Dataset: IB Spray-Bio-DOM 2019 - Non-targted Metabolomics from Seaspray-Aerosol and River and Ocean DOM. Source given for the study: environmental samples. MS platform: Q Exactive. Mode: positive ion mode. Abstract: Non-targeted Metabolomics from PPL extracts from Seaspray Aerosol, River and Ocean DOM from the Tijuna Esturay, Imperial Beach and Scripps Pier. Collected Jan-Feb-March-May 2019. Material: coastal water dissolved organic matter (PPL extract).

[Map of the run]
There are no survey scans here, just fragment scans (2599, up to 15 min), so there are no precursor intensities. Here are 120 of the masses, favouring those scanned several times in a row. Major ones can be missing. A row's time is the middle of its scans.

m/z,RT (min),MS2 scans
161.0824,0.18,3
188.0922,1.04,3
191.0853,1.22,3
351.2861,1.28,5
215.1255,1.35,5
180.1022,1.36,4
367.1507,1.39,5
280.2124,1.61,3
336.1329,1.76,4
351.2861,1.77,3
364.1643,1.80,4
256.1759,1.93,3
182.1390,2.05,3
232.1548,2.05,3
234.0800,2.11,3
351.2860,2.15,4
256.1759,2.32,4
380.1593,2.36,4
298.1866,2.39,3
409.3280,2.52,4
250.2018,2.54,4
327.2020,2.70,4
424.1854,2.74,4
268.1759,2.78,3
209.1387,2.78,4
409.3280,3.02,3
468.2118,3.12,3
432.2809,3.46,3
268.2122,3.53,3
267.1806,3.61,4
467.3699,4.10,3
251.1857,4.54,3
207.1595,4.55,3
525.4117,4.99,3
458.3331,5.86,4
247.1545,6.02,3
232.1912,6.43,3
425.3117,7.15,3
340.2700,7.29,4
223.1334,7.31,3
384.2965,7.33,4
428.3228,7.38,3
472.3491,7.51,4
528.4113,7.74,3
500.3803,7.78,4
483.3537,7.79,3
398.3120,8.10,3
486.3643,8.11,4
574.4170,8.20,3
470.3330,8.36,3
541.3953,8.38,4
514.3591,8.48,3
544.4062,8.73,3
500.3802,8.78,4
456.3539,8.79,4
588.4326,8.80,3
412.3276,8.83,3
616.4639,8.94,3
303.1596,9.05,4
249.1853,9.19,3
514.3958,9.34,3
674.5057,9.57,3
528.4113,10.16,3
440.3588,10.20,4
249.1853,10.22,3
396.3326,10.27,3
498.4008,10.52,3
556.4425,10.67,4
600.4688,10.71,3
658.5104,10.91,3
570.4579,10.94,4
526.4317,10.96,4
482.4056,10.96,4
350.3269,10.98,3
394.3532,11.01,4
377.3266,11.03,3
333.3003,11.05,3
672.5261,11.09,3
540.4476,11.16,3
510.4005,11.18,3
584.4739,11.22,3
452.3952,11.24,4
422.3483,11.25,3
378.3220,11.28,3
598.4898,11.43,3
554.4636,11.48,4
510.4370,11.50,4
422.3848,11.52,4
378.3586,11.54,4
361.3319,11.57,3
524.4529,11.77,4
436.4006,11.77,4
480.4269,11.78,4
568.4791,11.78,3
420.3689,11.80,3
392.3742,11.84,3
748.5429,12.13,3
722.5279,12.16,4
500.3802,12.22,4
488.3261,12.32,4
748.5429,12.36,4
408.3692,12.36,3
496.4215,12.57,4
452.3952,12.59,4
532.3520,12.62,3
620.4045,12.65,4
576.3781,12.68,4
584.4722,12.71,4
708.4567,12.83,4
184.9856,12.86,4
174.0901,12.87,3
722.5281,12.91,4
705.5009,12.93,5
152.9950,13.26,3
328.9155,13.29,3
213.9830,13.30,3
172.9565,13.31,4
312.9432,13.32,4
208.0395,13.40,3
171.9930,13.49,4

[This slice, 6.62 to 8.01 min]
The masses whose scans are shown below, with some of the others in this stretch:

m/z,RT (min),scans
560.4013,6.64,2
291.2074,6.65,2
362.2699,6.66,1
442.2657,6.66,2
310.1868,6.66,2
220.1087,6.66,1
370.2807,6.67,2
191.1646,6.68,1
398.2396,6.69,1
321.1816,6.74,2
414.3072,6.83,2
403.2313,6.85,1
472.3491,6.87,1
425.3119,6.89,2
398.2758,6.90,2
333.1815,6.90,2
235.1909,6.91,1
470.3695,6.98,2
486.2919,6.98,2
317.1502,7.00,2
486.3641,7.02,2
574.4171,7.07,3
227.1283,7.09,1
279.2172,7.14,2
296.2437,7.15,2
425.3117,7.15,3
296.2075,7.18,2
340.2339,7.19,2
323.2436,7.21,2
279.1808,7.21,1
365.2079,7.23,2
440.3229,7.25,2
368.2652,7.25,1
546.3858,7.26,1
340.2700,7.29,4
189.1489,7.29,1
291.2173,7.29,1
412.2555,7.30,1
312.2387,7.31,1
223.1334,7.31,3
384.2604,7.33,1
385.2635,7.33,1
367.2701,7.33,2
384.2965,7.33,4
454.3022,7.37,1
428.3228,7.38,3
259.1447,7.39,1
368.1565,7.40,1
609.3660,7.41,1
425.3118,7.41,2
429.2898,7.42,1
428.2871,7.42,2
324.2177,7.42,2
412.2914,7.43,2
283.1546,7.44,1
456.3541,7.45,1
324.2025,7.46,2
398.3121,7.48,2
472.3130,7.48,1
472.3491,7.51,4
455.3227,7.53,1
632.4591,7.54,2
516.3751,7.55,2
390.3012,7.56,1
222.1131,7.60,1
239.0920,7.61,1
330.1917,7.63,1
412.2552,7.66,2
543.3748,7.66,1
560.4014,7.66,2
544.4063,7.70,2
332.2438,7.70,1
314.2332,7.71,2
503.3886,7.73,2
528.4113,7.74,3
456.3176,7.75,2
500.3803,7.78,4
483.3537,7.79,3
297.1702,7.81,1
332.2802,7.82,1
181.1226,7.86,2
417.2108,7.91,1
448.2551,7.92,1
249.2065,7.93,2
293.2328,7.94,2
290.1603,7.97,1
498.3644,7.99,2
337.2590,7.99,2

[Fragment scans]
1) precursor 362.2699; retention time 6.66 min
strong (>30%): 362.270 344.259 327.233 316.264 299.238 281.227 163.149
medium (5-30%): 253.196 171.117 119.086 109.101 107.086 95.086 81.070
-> Ion formula C22H36NO3+; adduct and structure open.
Fragment ions:
  81.070 C6H9+
  95.086 C7H11+
  107.086 C8H11+
  109.101 C8H13+
  119.086 C9H11+
  163.149 C12H19+
  171.117 C13H15+
  253.196 C19H25+
  281.227 C21H29+
  299.238 C21H31O+ (CH5NO2 lost)
  316.264 C21H34NO+ (CH2O2 lost)
  327.233 C22H31O2+ (H2O + NH3 lost)
  344.259 C22H34NO2+ (H2O lost)
  362.270 C22H36NO3+ (precursor)

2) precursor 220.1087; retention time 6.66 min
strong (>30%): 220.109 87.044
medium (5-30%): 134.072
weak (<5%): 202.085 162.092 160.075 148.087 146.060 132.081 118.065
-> Ion C11H14N3O2+, likely [M+H]+ of C11H13N3O2; structure open.
Fragment ions:
  87.044 C4H7O2+
  118.065 C8H8N+
  134.072 C7H8N3+ (C4H6O2 lost)
  146.060 C9H8NO+ (C2H6N2O lost)
  160.075 C10H10NO+ (CH4N2O lost)
  162.092 C10H12NO+ (CH2N2O lost)
  220.109 C11H14N3O2+ (precursor)

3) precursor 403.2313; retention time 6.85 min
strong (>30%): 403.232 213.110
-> Ion formula C18H36NaO8+; adduct and structure open. Another ion of the same compound would help confirm this.
Fragment ions:
  213.110 C9H18NaO4+
  403.232 C18H36NaO8+ (precursor)

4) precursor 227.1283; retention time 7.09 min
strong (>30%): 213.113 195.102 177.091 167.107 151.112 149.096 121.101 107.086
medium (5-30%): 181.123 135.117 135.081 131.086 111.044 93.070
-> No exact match. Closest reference: Methyl jasmonate, CCC=CCC1C(=O)CCC1CC(=O)OC ([M+H]+ 225.1485), shifted by +1.9793 (+O -CH2). 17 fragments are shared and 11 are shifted. Likely C12H18O4, observed as [M+H]+. The formula is firmer than the structure.
Fragment ions:
  93.070 C7H9+
  107.086 C8H11+
  111.044 C6H7O2+
  121.101 C9H13+
  131.086 C10H11+
  135.081 C9H11O+ (C3H8O3 lost)
  149.096 C10H13O+ (C2H6O3 lost)
  151.112 C10H15O+ (C2H4O3 lost)
  167.107 C10H15O2+ (C2H4O2 lost)
  177.091 C11H13O2+
  195.102 C11H15O3+ (CH4O lost)

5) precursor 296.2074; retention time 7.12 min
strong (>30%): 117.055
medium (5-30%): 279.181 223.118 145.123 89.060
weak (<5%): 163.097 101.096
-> Tentatively methyl 2-[2-[2-(2-butoxyethoxy)ethoxy]ethoxy]acetate, CCCCOCCOCCOCCOCC(=O)OC (C13H26O6, [M+NH4]+).
Fragment ions:
  89.060 C4H9O2+
  101.096 C6H13O+
  117.055 C5H9O3+
  145.123 C8H17O2+
  223.118 C9H19O6+ (C4H11N lost)
  279.181 C13H27O6+ (NH3 lost)
Chance of each structure for C13H26O6 [M+NH4]+:
  methyl 2-[2-[2-(2-butoxyethoxy)ethoxy]ethoxy]acetate, CCCCOCCOCCOCCOCC(=O)OC: 66%
  something else: 34%

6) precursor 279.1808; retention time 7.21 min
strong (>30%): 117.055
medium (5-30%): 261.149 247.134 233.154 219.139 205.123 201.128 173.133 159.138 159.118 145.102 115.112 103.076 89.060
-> Appears at about the same time as scan 5, and together they fit one molecule, C13H26O6, as [M+NH4]+ there and [M+H]+ here. The ion is then C13H27O6+.
Fragment ions:
  89.060 C4H9O2+
  103.076 C5H11O2+
  115.112 C7H15O+
  117.055 C5H9O3+
  145.102 C11H13+
  159.118 C12H15+
  159.138 C9H19O2+

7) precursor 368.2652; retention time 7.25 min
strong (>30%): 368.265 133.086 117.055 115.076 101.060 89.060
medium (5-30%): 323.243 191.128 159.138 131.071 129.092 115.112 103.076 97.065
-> Ion C17H38NO7+, likely [M+NH4]+ of C17H34O7; structure open.
Fragment ions:
  89.060 C4H9O2+
  97.065 C6H9O+
  101.060 C5H9O2+
  103.076 C5H11O2+
  115.076 C6H11O2+
  115.112 C7H15O+
  117.055 C5H9O3+
  129.092 C7H13O2+
  131.071 C6H11O3+
  159.138 C9H19O2+
  191.128 C9H19O4+
  323.243 C16H35O6+ (CH3NO lost)
  368.265 C17H38NO7+ (precursor)

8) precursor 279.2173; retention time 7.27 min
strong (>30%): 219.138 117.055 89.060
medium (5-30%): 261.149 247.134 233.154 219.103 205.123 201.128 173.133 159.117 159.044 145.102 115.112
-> Ion formula C14H31O5+; adduct and structure open. This scan alone may not settle the call.

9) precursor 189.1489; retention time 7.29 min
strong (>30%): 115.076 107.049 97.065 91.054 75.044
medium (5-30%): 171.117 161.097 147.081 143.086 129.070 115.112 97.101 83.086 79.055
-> Ion C10H21O3+, likely [M+H]+ of C10H20O3; structure open.
Fragment ions:
  75.044 C3H7O2+
  79.055 C6H7+
  83.086 C6H11+
  91.054 C7H7+
  97.065 C6H9O+
  97.101 C7H13+ (C3H8O3 lost)
  115.076 C6H11O2+ (C4H10O lost)
  115.112 C7H15O+ (C3H6O2 lost)

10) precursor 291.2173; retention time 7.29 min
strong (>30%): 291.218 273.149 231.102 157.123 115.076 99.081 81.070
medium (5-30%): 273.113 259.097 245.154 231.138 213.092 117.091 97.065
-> Ion C15H31O5+, likely [M+H]+ of C15H30O5; structure open. This scan alone may not settle the call.
Fragment ions:
  81.070 C6H9+
  97.065 C6H9O+
  99.081 C6H11O+
  115.076 C6H11O2+
  117.091 C6H13O2+
  157.123 C9H17O2+
  291.218 C15H31O5+ (precursor)

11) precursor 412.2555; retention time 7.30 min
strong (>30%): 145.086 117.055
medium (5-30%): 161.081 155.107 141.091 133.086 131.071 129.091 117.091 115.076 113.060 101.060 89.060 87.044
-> Ion formula probably C18H38NO9+.
Fragment ions:
  87.044 C4H7O2+
  89.060 C4H9O2+
  101.060 C5H9O2+
  113.060 C6H9O2+
  115.076 C6H11O2+
  117.055 C5H9O3+
  117.091 C6H13O2+
  129.091 C7H13O2+
  131.071 C6H11O3+
  141.091 C8H13O2+
  145.086 C7H13O3+
  155.107 C9H15O2+
  161.081 C7H13O4+

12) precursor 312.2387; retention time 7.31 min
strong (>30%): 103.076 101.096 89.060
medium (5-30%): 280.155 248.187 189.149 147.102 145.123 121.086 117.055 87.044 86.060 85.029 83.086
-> Ion formula C14H34NO6+; adduct and structure open.
Fragment ions:
  83.086 C6H11+
  85.029 C4H5O2+
  87.044 C4H7O2+
  89.060 C4H9O2+
  101.096 C6H13O+
  103.076 C5H11O2+
  117.055 C5H9O3+
  121.086 C5H13O3+
  145.123 C8H17O2+
  147.102 C7H15O3+
  248.187 C12H26NO4+

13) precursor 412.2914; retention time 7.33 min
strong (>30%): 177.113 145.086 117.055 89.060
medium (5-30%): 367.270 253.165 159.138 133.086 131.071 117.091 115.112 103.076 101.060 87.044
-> Ion C19H42NO8+, likely [M+NH4]+ of C19H38O8; structure open. This scan alone may not settle the call.
Fragment ions:
  87.044 C4H7O2+
  89.060 C4H9O2+
  101.060 C5H9O2+
  103.076 C5H11O2+
  115.112 C7H15O+
  117.055 C5H9O3+
  117.091 C6H13O2+
  131.071 C6H11O3+
  145.086 C7H13O3+
  159.138 C9H19O2+
  177.113 C8H17O4+
  253.165 C11H25O6+
  367.270 C18H39O7+ (CH3NO lost)
Chance of each structure for C19H38O8 [M+NH4]+:
  CCCCOCCOCCOCCOCCOCCOCCC(=O)OCC: 33%
  CCC(C)COCCOCCOCCOCCOCCOCCC(=O)OC: 3%
  something else: 64%

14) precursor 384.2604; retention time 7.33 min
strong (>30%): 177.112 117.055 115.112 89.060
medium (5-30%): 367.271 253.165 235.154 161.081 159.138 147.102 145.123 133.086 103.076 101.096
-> [M+NH4]+ of C17H34O8, probably CCCCOCCOCCOCCOCCOCCOCC(=O)OC.
Fragment ions:
  89.060 C4H9O2+
  101.096 C6H13O+
  103.076 C5H11O2+
  115.112 C7H15O+
  117.055 C5H9O3+
  145.123 C8H17O2+
  147.102 C7H15O3+
  159.138 C9H19O2+
  161.081 C7H13O4+
  177.112 C8H17O4+
  235.154 C11H23O5+
  253.165 C11H25O6+
Chance of each structure for C17H34O8 [M+NH4]+:
  CCCCOCCOCCOCCOCCOCCOCC(=O)OC: 71%
  something else: 29%

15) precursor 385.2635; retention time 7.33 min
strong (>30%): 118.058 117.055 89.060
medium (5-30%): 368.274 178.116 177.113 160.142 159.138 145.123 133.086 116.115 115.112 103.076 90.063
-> Ion C17H38NO8+, likely [M+NH4]+ of C17H34O8; structure open. What was isolated is the M+1 isotope of that ion.

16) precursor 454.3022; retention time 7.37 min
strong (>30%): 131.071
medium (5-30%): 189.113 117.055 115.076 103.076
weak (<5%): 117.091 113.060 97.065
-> Ion formula probably C21H44NO9+.
Fragment ions:
  103.076 C5H11O2+
  113.060 C6H9O2+
  115.076 C6H11O2+
  117.055 C5H9O3+
  117.091 C6H13O2+
  131.071 C6H11O3+
  189.113 C9H17O4+

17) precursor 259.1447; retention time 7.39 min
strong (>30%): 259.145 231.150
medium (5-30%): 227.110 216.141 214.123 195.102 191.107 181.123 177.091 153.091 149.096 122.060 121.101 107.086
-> Ion C15H19N2O2+, likely [M+H]+ of C15H18N2O2; structure open. This scan alone may not settle the call.
Fragment ions:
  107.086 C8H11+
  121.101 C9H13+
  122.060 C7H8NO+
  149.096 C10H13O+
  153.091 C9H13O2+
  177.091 C11H13O2+ (C4H6N2 lost)
  181.123 C11H17O2+ (C4H2N2 lost)
  191.107 C12H15O2+ (C3H4N2 lost)
  214.123 C14H16NO+ (CH3NO lost)
  231.150 C14H19N2O+ (CO lost)
  259.145 C15H19N2O2+ (precursor)

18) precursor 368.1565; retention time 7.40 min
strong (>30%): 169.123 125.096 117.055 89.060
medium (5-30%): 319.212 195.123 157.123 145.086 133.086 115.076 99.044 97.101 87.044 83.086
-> Low-mass fragments fit 169.123 C10H17O2+, 157.123 C9H17O2+, 145.086 C7H13O3+, 125.096 C8H13O+, 117.055 C5H9O3+, 115.076 C6H11O2+, 99.044 C5H7O2+, 97.101 C7H13+, 89.060 C4H9O2+, 87.044 C4H7O2+, 83.086 C6H11+. Candidate ion formulas, none certain: C14H26NO10+, score 0.29.

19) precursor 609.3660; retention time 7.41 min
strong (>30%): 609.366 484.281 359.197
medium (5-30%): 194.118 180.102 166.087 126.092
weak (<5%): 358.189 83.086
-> Ion C34H49N4O6+, likely [M+H]+ of C34H48N4O6; structure open.
Fragment ions:
  83.086 C6H11+
  126.092 C7H12NO+
  166.087 C9H12NO2+
  180.102 C10H14NO2+
  194.118 C11H16NO2+
  359.197 C20H27N2O4+
  484.281 C27H38N3O5+
  609.366 C34H49N4O6+ (precursor)
Chance of each structure for C34H48N4O6 [M+H]+:
  CCC1C(=O)NC(C(C)C2=NC(=Cc3[nH]c(CC4NC(=O)C(C)C4CC)c(C)c3CCC(=O)O)C(CCC(=O)O)=C2C)C1C: 16%
  CCC1=C(C)C(Cc2[nH]c(CC3N=C(CC4NC(=O)C(C)C4CC)C(C)=C3CCC(=O)O)c(CCC(=O)OC)c2C)NC1=O (in silico): 4%
  something else: 80%

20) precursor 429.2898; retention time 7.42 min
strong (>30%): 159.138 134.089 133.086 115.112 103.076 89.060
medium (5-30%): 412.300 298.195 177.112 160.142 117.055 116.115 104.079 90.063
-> Ion C19H42NO9+, likely [M+NH4]+ of C19H38O9; structure open. What was isolated is the M+1 isotope of that ion.

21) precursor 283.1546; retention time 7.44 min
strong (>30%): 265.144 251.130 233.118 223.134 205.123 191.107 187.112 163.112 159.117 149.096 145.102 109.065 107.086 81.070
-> Ion C15H23O5+, likely [M+H]+ of C15H22O5; structure open.
Fragment ions:
  81.070 C6H9+
  107.086 C8H11+
  109.065 C7H9O+
  145.102 C11H13+
  149.096 C10H13O+
  159.117 C12H15+
  163.112 C11H15O+
  187.112 C13H15O+
  191.107 C12H15O2+ (C3H8O3 lost)
  205.123 C13H17O2+ (C2H6O3 lost)
  223.134 C13H19O3+ (C2H4O2 lost)
  233.118 C14H17O3+
  265.144 C15H21O4+ (H2O lost)

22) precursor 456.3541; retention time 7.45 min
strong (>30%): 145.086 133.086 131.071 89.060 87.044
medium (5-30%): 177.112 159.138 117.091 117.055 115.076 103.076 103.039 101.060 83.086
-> Ion C22H50NO8+, likely [M+NH4]+ of C22H46O8; structure open.
Fragment ions:
  83.086 C6H11+
  87.044 C4H7O2+
  89.060 C4H9O2+
  101.060 C5H9O2+
  103.039 C4H7O3+
  103.076 C5H11O2+
  115.076 C6H11O2+
  117.055 C5H9O3+
  117.091 C6H13O2+
  131.071 C6H11O3+
  145.086 C7H13O3+
  159.138 C9H19O2+
  177.112 C8H17O4+

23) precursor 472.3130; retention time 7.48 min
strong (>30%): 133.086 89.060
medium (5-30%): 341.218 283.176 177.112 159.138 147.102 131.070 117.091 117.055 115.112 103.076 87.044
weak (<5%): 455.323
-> Ion formula probably C21H46NO10+. Another ion of the same compound would help confirm this.
Fragment ions:
  87.044 C4H7O2+
  89.060 C4H9O2+
  103.076 C5H11O2+
  115.112 C7H15O+
  117.055 C5H9O3+
  117.091 C6H13O2+
  131.070 C6H11O3+
  147.102 C7H15O3+
  159.138 C9H19O2+
  177.112 C8H17O4+
  283.176 C12H27O7+
  341.218 C15H33O8+

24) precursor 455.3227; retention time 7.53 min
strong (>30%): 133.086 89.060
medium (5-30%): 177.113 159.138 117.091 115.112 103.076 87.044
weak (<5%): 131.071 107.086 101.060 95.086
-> Ion formula C22H47O9+; adduct and structure open.
Fragment ions:
  87.044 C4H7O2+
  89.060 C4H9O2+
  95.086 C7H11+
  101.060 C5H9O2+
  103.076 C5H11O2+
  115.112 C7H15O+
  117.091 C6H13O2+
  131.071 C6H11O3+
  159.138 C9H19O2+
  177.113 C8H17O4+

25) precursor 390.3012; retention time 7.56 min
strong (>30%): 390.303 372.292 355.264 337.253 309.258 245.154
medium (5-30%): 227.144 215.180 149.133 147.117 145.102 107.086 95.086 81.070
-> Ion formula C24H40NO3+; adduct and structure open.
Fragment ions:
  81.070 C6H9+
  95.086 C7H11+
  107.086 C8H11+
  145.102 C11H13+
  147.117 C11H15+
  149.133 C11H17+
  215.180 C16H23+
  245.154 C16H21O2+
  309.258 C23H33+
  337.253 C24H33O+ (2 H2O + NH3 lost)
  355.264 C24H35O2+ (H2O + NH3 lost)
  390.303 C24H40NO3+ (precursor)

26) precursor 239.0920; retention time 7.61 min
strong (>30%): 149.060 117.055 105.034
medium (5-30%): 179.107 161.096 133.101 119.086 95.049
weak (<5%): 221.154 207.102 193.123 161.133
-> Ion C12H15O5+, likely [M+H]+ of C12H14O5; structure open.
Fragment ions:
  95.049 C6H7O+
  105.034 C7H5O+
  117.055 C5H9O3+
  119.086 C9H11+
  149.060 C9H9O2+ (C3H6O3 lost)
  161.096 C11H13O+ (CH2O4 lost)

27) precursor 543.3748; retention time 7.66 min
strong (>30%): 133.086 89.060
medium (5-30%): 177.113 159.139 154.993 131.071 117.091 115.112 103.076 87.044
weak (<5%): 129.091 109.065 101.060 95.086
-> Ion formula C26H55O11+; adduct and structure open. Likely class: Organooxygen compounds.
Fragment ions:
  87.044 C4H7O2+
  89.060 C4H9O2+
  95.086 C7H11+
  101.060 C5H9O2+
  103.076 C5H11O2+
  115.112 C7H15O+
  117.091 C6H13O2+
  131.071 C6H11O3+
  159.139 C9H19O2+
  177.113 C8H17O4+

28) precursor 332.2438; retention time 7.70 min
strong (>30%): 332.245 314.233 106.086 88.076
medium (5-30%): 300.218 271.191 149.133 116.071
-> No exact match. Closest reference: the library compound, O=C(CCCCCCCCCO)N(CCO)CCO ([M+H]+ 276.2169), shifted by +56.0262 (+C3H4O). (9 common, 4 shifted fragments) So [M+H]+ of C17H33NO5. The formula is firmer than the structure.
Fragment ions:
  88.076 C4H10NO+
  106.086 C4H12NO2+
  271.191 C15H27O4+ (C2H7NO lost)
  314.233 C17H32NO4+ (H2O lost)
  332.245 C17H34NO5+ (precursor)

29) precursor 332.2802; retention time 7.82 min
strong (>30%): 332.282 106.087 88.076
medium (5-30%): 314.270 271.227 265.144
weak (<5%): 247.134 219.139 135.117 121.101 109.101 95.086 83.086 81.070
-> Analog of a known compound (O=C(CCCCCCCCCO)N(CCO)CCO); mass difference +56.0626, +C4H8. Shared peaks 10, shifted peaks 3. Formula C18H37NO4, [M+H]+. The scaffold is a hypothesis.
Fragment ions:
  81.070 C6H9+
  83.086 C6H11+
  88.076 C4H10NO+
  95.086 C7H11+
  106.087 C4H12NO2+
  135.117 C10H15+
  271.227 C16H31O3+ (C2H7NO lost)
  314.270 C18H36NO3+ (H2O lost)
  332.282 C18H38NO4+ (precursor)

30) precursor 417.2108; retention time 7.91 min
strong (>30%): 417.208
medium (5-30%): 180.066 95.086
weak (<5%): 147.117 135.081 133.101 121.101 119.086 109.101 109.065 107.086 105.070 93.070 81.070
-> Low-mass fragments fit 147.117 C11H15+, 135.081 C9H11O+, 121.101 C9H13+, 119.086 C9H11+, 109.101 C8H13+, 109.065 C7H9O+, 107.086 C8H11+, 105.070 C8H9+, 95.086 C7H11+, 93.070 C7H9+, 81.070 C6H9+.

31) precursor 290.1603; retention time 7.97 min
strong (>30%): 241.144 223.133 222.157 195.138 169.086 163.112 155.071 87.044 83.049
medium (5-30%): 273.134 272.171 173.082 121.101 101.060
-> Ion C13H24NO6+, likely [M+NH4]+ of C13H20O6; structure open.
Fragment ions:
  83.049 C5H7O+
  87.044 C4H7O2+
  101.060 C5H9O2+
  121.101 C9H13+
  155.071 C8H11O3+
  163.112 C11H15O+
  169.086 C9H13O3+
  173.082 C8H13O4+
  195.138 C12H19O2+ (CH5NO4 lost)
  273.134 C13H21O6+ (NH3 lost)

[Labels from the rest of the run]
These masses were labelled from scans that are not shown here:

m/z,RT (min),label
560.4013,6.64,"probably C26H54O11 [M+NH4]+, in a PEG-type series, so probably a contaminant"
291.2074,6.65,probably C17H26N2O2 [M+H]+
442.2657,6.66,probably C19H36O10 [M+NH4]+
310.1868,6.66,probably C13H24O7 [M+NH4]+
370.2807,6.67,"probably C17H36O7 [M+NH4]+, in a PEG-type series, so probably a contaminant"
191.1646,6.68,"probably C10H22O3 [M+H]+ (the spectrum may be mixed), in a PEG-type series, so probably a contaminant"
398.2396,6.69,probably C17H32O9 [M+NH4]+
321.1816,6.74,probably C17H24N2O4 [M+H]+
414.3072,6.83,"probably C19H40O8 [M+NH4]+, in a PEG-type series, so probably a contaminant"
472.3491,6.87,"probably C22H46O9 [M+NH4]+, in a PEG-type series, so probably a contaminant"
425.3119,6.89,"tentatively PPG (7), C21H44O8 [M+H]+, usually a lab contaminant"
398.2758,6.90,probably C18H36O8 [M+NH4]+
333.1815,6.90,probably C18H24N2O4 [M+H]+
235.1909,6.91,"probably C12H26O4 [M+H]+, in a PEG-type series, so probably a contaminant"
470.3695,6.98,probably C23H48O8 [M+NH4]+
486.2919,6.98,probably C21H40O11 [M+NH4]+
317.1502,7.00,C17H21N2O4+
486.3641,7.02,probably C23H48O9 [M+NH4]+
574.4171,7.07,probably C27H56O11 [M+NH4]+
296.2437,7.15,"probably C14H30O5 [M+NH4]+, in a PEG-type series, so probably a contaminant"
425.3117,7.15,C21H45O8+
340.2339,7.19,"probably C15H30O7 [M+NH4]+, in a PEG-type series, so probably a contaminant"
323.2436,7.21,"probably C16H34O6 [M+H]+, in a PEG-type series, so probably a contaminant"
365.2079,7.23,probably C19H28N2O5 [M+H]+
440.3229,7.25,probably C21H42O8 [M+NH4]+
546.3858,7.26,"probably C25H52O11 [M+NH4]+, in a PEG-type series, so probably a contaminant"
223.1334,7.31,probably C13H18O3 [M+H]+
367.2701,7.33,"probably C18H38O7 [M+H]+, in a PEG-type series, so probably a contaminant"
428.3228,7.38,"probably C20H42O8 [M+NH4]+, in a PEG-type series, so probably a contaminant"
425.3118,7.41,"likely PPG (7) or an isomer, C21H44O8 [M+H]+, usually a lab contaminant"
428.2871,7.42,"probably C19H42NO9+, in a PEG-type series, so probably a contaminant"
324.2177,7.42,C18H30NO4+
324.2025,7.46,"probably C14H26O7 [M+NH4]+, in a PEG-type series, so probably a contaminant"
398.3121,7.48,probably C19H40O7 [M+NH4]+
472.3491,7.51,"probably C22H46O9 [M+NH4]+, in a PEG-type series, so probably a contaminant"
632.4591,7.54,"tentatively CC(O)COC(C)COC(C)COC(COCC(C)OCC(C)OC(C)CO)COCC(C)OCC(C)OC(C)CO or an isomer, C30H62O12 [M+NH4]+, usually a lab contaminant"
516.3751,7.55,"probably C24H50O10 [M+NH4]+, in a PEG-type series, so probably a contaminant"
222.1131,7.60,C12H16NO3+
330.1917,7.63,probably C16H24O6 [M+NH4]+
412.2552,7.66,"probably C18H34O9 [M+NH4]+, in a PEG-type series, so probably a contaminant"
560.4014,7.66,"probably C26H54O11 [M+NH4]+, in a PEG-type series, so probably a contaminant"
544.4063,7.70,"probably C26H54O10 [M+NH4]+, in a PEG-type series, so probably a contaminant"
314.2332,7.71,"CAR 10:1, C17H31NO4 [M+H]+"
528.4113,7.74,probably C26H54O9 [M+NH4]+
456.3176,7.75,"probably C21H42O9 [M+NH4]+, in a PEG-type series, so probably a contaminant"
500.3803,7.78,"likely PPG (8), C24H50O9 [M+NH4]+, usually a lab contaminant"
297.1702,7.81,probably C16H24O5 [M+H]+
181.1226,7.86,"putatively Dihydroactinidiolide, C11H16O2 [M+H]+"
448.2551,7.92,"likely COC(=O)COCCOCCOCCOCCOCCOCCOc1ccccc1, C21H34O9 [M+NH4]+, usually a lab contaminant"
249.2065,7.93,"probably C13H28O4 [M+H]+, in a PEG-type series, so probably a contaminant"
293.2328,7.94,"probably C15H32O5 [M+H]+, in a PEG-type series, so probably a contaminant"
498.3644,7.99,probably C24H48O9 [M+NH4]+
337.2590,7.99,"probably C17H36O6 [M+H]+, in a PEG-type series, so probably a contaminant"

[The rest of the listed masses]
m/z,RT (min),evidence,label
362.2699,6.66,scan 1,C22H36NO3+
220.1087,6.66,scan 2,probably C11H13N3O2 [M+H]+
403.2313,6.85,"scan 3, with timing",probably [M+Na]+ of the molecule that gives 398.2758 (C18H36O8)
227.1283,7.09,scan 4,probably C12H18O4 [M+H]+
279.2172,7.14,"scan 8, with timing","probably [M+H]+ of the molecule that gives 296.2437 (C14H30O5), in a PEG-type series, so probably a contaminant"
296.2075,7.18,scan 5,"tentatively methyl 2-[2-[2-(2-butoxyethoxy)ethoxy]ethoxy]acetate, C13H26O6 [M+NH4]+, usually a lab contaminant"
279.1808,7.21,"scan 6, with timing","probably [M+H]+ of the molecule that gives 296.2075 (C13H26O6), usually a lab contaminant"
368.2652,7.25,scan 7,"probably C17H34O7 [M+NH4]+, in a PEG-type series, so probably a contaminant"
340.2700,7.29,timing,"probably [M+NH4]+ of the molecule that gives 323.2436 (C16H34O6), in a PEG-type series, so probably a contaminant"
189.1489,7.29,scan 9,probably C10H20O3 [M+H]+
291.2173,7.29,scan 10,probably C15H30O5 [M+H]+
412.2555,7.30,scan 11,"tentatively C18H38NO9+, in a PEG-type series, so probably a contaminant"
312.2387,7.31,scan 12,C14H34NO6+
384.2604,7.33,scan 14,"likely CCCCOCCOCCOCCOCCOCCOCC(=O)OC, C17H34O8 [M+NH4]+, usually a lab contaminant"
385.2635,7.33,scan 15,perhaps an isotope peak of C17H38NO8+
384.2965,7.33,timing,"probably [M+NH4]+ of the molecule that gives 367.2701 (C18H38O7), in a PEG-type series, so probably a contaminant"
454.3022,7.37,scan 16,tentatively C21H44NO9+
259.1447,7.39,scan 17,probably C15H18N2O2 [M+H]+
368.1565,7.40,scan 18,unassigned
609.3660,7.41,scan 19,probably C34H48N4O6 [M+H]+
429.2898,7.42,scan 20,perhaps an isotope peak of C19H42NO9+
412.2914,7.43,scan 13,"probably C19H38O8 [M+NH4]+, in a PEG-type series, so probably a contaminant"
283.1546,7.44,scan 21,probably C15H22O5 [M+H]+
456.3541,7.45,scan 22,"probably C22H46O8 [M+NH4]+, in a PEG-type series, so probably a contaminant"
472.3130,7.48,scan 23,"tentatively C21H46NO10+, in a PEG-type series, so probably a contaminant"
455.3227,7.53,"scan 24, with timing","probably [M+H]+ of the molecule that gives 472.3491 (C22H46O9), in a PEG-type series, so probably a contaminant"
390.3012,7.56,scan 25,C24H40NO3+
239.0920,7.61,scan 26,probably C12H14O5 [M+H]+
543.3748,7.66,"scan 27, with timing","probably [M+H]+ of the molecule that gives 560.4014 (C26H54O11), in a PEG-type series, so probably a contaminant"
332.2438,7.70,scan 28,probably C17H33NO5 [M+H]+
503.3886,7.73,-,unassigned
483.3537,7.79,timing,"probably [M+H]+ of the molecule that gives 500.3803 (likely PPG (8)), usually a lab contaminant"
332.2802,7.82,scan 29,probably C18H37NO4 [M+H]+
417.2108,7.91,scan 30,unassigned
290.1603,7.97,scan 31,probably C13H20O6 [M+NH4]+

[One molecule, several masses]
- At 6.90 min, 2 masses probably come from one molecule, C18H36O8: 398.2758 [M+NH4]+ and 403.2313 [M+Na]+.
- At 7.15 min, 2 masses probably come from one molecule, C14H30O5, in a PEG-type series, so probably a contaminant: 296.2437 [M+NH4]+ and 279.2172 [M+H]+.
- At 7.18 min, 2 masses probably come from one molecule, tentatively methyl 2-[2-[2-(2-butoxyethoxy)ethoxy]ethoxy]acetate (C13H26O6), usually a lab contaminant: 296.2075 [M+NH4]+ and 279.1808 [M+H]+.
- At 7.21 min, 2 masses probably come from one molecule, C16H34O6, in a PEG-type series, so probably a contaminant: 323.2436 [M+H]+ and 340.2700 [M+NH4]+.
- At 7.33 min, 2 masses probably come from one molecule, C18H38O7, in a PEG-type series, so probably a contaminant: 367.2701 [M+H]+ and 384.2965 [M+NH4]+.
- At 7.51 min, 2 masses probably come from one molecule, C22H46O9, in a PEG-type series, so probably a contaminant: 472.3491 [M+NH4]+ and 455.3227 [M+H]+.
- At 7.66 min, 2 masses probably come from one molecule, C26H54O11, in a PEG-type series, so probably a contaminant: 560.4014 [M+NH4]+ and 543.3748 [M+H]+.
- At 7.78 min, 2 masses probably come from one molecule, likely PPG (8) (C24H50O9), usually a lab contaminant: 500.3803 [M+NH4]+ and 483.3537 [M+H]+.